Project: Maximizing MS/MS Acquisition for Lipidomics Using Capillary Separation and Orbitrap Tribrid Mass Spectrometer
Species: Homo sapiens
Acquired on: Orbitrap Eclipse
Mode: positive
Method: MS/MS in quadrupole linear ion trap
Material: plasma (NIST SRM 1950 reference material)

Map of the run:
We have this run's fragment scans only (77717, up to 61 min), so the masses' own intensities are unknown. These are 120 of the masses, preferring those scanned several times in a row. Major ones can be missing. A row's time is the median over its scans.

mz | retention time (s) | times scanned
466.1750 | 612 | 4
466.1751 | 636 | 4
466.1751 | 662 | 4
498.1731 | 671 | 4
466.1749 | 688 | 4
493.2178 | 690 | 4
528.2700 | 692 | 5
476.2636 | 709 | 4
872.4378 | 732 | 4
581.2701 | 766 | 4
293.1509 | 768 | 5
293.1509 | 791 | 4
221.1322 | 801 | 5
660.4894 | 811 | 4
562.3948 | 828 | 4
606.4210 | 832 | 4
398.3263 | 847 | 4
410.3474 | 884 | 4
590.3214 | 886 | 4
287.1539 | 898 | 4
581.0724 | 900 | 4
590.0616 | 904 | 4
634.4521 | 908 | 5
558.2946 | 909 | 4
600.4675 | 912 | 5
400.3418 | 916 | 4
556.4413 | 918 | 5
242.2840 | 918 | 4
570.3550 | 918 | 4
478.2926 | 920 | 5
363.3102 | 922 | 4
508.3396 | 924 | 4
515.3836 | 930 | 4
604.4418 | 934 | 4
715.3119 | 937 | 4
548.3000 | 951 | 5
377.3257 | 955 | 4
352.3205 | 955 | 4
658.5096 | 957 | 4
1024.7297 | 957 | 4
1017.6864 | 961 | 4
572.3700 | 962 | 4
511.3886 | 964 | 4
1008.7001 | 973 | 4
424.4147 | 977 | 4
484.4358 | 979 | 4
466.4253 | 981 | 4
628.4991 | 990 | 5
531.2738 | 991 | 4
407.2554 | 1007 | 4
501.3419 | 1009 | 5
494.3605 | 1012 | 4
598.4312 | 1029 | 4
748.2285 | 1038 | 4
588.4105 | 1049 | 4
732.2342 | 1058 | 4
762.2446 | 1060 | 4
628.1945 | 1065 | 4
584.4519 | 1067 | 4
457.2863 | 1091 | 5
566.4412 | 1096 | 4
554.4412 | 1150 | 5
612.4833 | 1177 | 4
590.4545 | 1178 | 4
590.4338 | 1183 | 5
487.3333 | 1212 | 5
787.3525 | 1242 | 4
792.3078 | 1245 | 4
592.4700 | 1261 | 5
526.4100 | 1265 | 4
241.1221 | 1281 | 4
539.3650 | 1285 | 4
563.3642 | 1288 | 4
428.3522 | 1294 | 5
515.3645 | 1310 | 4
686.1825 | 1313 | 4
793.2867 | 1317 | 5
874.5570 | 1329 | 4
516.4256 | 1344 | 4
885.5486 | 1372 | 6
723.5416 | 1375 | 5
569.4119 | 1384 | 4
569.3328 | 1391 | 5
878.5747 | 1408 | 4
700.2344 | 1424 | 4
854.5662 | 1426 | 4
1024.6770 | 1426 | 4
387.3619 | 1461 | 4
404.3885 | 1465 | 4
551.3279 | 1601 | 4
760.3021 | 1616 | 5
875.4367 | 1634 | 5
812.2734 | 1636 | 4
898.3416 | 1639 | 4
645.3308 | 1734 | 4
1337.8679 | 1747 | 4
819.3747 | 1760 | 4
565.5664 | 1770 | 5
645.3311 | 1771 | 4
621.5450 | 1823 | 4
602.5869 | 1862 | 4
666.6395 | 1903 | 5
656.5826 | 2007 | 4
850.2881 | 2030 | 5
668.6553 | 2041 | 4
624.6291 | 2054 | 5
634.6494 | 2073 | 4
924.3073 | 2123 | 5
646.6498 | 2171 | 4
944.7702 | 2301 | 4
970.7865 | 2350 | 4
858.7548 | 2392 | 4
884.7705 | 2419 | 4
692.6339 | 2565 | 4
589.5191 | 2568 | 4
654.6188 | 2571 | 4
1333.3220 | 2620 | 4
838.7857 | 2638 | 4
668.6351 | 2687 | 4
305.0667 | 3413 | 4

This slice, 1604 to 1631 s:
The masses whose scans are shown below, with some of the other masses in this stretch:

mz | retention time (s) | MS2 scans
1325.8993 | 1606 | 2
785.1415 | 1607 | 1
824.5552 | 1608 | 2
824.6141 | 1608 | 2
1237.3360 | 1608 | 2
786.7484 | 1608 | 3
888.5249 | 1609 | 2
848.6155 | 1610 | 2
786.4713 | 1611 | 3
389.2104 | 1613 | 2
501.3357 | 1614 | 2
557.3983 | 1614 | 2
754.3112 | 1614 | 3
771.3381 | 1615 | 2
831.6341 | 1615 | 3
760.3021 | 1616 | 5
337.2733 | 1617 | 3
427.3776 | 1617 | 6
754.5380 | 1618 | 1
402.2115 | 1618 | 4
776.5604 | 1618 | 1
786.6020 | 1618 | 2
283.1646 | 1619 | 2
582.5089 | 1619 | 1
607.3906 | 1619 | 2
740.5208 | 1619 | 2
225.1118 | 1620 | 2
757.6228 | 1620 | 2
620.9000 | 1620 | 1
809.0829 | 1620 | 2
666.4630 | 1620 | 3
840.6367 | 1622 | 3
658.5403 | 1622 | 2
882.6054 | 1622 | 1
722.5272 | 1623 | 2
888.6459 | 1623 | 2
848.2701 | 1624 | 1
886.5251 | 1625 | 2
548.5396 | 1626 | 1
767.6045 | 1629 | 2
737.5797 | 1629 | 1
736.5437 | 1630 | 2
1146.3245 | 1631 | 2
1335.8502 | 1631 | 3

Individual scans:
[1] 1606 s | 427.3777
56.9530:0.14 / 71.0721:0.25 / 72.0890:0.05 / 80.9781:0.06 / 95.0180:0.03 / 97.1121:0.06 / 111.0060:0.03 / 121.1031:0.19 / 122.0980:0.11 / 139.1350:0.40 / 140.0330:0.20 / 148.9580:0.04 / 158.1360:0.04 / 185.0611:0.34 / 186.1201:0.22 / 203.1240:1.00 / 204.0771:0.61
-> The ion is C26H51O4+. This scan alone may not settle the call. Much of the strong signal is not assigned to this ion.

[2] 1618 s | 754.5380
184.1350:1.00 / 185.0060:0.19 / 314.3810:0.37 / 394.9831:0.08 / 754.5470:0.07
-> Best ion formula, uncertain: C42H77NO8P+. Another ion of the same compound would help confirm this.

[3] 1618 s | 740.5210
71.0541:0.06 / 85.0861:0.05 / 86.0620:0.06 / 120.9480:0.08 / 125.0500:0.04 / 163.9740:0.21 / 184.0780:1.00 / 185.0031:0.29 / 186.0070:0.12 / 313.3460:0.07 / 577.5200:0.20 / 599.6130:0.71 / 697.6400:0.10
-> Best ion formula, uncertain: C41H75NO8P+. Much of the strong signal is not assigned to this ion.

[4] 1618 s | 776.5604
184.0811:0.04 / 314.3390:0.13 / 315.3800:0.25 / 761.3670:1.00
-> Best ion formula, uncertain: C45H79NO7P+. This scan alone may not settle the call. Much of the strong signal is not assigned to this ion.

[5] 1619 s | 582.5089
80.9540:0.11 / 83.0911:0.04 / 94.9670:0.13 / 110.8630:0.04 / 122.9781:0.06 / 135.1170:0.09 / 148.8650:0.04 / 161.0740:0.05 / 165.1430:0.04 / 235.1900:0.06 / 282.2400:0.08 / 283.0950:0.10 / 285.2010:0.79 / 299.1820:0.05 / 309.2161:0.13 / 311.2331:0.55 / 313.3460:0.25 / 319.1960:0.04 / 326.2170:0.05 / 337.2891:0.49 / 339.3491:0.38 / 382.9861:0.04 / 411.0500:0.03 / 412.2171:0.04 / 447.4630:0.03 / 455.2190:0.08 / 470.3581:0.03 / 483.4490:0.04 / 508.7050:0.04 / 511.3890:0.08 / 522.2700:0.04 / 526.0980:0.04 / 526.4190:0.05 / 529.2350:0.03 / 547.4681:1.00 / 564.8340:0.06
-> Best ion formula, uncertain: C35H68NO5+.

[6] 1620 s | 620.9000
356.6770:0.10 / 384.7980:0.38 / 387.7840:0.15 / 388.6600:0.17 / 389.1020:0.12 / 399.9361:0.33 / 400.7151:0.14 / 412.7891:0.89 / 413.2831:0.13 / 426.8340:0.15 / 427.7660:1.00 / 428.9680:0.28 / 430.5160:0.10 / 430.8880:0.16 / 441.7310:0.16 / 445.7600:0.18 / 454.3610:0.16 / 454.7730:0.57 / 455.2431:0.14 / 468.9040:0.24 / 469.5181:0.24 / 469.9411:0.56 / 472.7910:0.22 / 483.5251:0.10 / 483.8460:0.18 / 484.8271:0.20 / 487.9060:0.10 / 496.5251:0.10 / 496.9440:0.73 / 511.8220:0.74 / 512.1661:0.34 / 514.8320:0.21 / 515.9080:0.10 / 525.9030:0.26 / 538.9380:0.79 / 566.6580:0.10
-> Likely inorganic or metal-containing ion.

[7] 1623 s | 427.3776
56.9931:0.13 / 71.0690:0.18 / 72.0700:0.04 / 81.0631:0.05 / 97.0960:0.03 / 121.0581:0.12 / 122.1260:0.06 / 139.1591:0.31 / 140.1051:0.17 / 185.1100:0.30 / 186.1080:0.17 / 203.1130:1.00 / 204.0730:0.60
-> The ion is C26H51O4+. This scan alone may not settle the call. Much of the strong signal is not assigned to this ion.

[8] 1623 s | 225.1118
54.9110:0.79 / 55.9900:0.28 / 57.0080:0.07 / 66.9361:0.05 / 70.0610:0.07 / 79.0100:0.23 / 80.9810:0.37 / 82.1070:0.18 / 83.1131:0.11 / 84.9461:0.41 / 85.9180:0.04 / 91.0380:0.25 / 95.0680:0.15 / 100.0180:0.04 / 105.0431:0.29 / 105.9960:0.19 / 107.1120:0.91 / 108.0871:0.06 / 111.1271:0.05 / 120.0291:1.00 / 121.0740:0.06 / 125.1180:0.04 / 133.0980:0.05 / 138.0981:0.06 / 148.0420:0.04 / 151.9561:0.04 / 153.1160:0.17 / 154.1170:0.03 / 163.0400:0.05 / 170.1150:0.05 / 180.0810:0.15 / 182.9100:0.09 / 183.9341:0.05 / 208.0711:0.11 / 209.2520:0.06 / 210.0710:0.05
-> The ion is C12H17O4+. This scan alone may not settle the call. Much of the strong signal is not assigned to this ion.

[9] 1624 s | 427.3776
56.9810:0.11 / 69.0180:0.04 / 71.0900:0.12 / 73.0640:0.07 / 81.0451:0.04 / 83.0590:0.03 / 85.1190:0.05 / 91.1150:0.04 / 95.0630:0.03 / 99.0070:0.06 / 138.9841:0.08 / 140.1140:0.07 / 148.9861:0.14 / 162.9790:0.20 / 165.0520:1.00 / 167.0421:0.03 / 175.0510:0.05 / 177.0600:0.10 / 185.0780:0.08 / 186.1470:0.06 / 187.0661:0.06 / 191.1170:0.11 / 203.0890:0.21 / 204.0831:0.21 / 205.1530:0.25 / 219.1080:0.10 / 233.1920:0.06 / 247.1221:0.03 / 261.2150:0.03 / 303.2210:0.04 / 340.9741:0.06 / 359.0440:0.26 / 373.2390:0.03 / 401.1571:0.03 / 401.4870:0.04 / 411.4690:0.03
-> Best ion formula, uncertain: C26H51O4+. This scan alone may not settle the call. Much of the strong signal is not assigned to this ion.

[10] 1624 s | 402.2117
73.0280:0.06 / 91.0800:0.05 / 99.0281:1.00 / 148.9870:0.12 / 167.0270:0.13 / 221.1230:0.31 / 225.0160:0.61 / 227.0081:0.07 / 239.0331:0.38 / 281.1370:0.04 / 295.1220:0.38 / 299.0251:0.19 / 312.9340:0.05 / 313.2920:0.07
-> Likely siloxane background ion. This scan alone may not settle the call.

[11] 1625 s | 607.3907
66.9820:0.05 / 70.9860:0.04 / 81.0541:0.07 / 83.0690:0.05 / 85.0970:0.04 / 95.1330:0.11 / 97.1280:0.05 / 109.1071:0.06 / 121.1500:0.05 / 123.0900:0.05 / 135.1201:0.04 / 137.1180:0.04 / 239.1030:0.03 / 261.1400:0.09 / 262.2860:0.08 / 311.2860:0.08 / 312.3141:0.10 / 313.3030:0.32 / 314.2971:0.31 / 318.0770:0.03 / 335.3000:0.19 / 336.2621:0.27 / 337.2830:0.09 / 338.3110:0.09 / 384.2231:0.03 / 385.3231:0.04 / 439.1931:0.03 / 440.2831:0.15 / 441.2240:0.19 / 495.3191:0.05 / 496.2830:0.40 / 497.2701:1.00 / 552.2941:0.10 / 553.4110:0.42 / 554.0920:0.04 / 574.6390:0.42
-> Best ion formula, uncertain: C38H56O4P+. This scan alone may not settle the call. Much of the strong signal is not assigned to this ion.

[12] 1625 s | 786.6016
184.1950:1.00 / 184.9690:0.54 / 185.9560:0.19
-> Best ion formula, uncertain: C44H85NO8P+. Much of the strong signal is not assigned to this ion.

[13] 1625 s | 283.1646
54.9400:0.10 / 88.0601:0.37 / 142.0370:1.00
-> Best ion formula, uncertain: C14H23N2O4+. This scan alone may not settle the call.
Ranked candidates for C7H11NO2 [2M+H]+: 1-morpholin-4-ylprop-2-en-1-one, C=CC(=O)N1CCOCC1: 0.24; not listed: 0.76
Peak formulas, by exact mass: 142.0370 C5H6N2O3+•

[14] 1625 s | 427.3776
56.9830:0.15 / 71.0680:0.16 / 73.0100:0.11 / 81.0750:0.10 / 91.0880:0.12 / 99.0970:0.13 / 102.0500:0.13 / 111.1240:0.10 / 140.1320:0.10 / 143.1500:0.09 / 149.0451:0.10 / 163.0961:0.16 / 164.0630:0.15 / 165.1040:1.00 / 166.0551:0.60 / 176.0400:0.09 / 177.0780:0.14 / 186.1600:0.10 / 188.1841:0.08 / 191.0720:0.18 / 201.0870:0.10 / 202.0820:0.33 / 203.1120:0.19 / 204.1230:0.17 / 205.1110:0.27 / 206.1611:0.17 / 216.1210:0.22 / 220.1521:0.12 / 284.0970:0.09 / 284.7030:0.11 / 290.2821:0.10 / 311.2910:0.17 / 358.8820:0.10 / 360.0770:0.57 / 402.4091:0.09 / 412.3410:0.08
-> Best ion formula, uncertain: C26H51O4+. This scan alone may not settle the call. Much of the strong signal is not assigned to this ion.

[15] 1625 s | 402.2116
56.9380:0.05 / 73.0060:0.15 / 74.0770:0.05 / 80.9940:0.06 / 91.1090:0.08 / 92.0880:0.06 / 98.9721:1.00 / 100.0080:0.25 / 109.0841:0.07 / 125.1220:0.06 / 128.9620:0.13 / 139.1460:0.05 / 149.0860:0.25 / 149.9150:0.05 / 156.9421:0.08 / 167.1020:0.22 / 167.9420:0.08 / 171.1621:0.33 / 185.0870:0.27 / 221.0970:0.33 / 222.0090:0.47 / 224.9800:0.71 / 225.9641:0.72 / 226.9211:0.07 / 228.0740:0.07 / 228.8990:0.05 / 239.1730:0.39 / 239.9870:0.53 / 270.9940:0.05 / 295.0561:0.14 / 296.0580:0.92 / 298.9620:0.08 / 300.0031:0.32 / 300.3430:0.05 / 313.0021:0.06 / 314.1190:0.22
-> Likely siloxane background ion. This scan alone may not settle the call.

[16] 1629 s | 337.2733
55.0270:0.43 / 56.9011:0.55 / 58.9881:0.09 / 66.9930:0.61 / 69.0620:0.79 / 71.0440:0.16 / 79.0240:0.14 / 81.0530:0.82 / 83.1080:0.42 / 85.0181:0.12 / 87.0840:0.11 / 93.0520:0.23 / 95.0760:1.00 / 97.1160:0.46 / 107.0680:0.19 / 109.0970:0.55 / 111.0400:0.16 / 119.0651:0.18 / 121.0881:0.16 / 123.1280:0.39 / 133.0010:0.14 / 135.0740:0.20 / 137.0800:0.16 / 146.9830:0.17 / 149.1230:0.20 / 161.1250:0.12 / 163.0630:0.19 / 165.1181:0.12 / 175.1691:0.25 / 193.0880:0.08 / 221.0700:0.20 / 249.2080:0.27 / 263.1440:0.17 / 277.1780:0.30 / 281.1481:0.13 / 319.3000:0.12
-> Best ion formula, uncertain: C21H37O3+. This scan alone may not settle the call. Much of the strong signal is not assigned to this ion.

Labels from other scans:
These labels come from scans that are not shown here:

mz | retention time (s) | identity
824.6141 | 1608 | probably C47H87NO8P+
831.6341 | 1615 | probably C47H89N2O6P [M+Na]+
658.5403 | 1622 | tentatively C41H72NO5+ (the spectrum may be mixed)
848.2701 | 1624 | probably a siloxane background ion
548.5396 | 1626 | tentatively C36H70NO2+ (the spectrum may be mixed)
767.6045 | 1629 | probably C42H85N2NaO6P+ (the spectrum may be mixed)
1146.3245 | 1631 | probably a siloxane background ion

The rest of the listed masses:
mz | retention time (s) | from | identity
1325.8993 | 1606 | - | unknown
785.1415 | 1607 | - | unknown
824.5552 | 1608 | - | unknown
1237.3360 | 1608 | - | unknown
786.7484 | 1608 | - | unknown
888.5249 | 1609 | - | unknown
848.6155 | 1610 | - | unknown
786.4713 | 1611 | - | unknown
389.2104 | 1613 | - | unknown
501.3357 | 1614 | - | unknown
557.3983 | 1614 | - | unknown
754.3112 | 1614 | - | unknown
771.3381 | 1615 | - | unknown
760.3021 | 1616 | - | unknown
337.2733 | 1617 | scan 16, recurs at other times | tentatively C21H37O3+ (the spectrum may be mixed) (perhaps background, or a peak's tail)
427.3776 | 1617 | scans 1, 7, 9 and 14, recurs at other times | probably C26H51O4+ (the spectrum may be mixed) (perhaps background, or a peak's tail)
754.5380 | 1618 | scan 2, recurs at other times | tentatively C42H77NO8P+ (perhaps background, or a peak's tail)
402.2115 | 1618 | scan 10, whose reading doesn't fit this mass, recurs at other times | unknown (perhaps background, or a peak's tail)
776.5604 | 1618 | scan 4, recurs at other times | tentatively C45H79NO7P+ (the spectrum may be mixed) (perhaps background, or a peak's tail)
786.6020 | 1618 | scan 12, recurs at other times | tentatively C44H85NO8P+ (the spectrum may be mixed) (perhaps background, or a peak's tail)
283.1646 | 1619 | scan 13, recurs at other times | tentatively C14H23N2O4+ (perhaps background, or a peak's tail)
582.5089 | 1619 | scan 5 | tentatively C35H68NO5+
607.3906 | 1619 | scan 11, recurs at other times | tentatively C38H56O4P+ (the spectrum may be mixed) (perhaps background, or a peak's tail)
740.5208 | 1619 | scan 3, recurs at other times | tentatively C41H75NO8P+ (the spectrum may be mixed) (perhaps background, or a peak's tail)
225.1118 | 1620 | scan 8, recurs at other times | probably C12H17O4+ (the spectrum may be mixed) (perhaps background, or a peak's tail)
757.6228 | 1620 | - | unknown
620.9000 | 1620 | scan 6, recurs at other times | probably an inorganic or metal-containing ion (perhaps background, or a peak's tail)
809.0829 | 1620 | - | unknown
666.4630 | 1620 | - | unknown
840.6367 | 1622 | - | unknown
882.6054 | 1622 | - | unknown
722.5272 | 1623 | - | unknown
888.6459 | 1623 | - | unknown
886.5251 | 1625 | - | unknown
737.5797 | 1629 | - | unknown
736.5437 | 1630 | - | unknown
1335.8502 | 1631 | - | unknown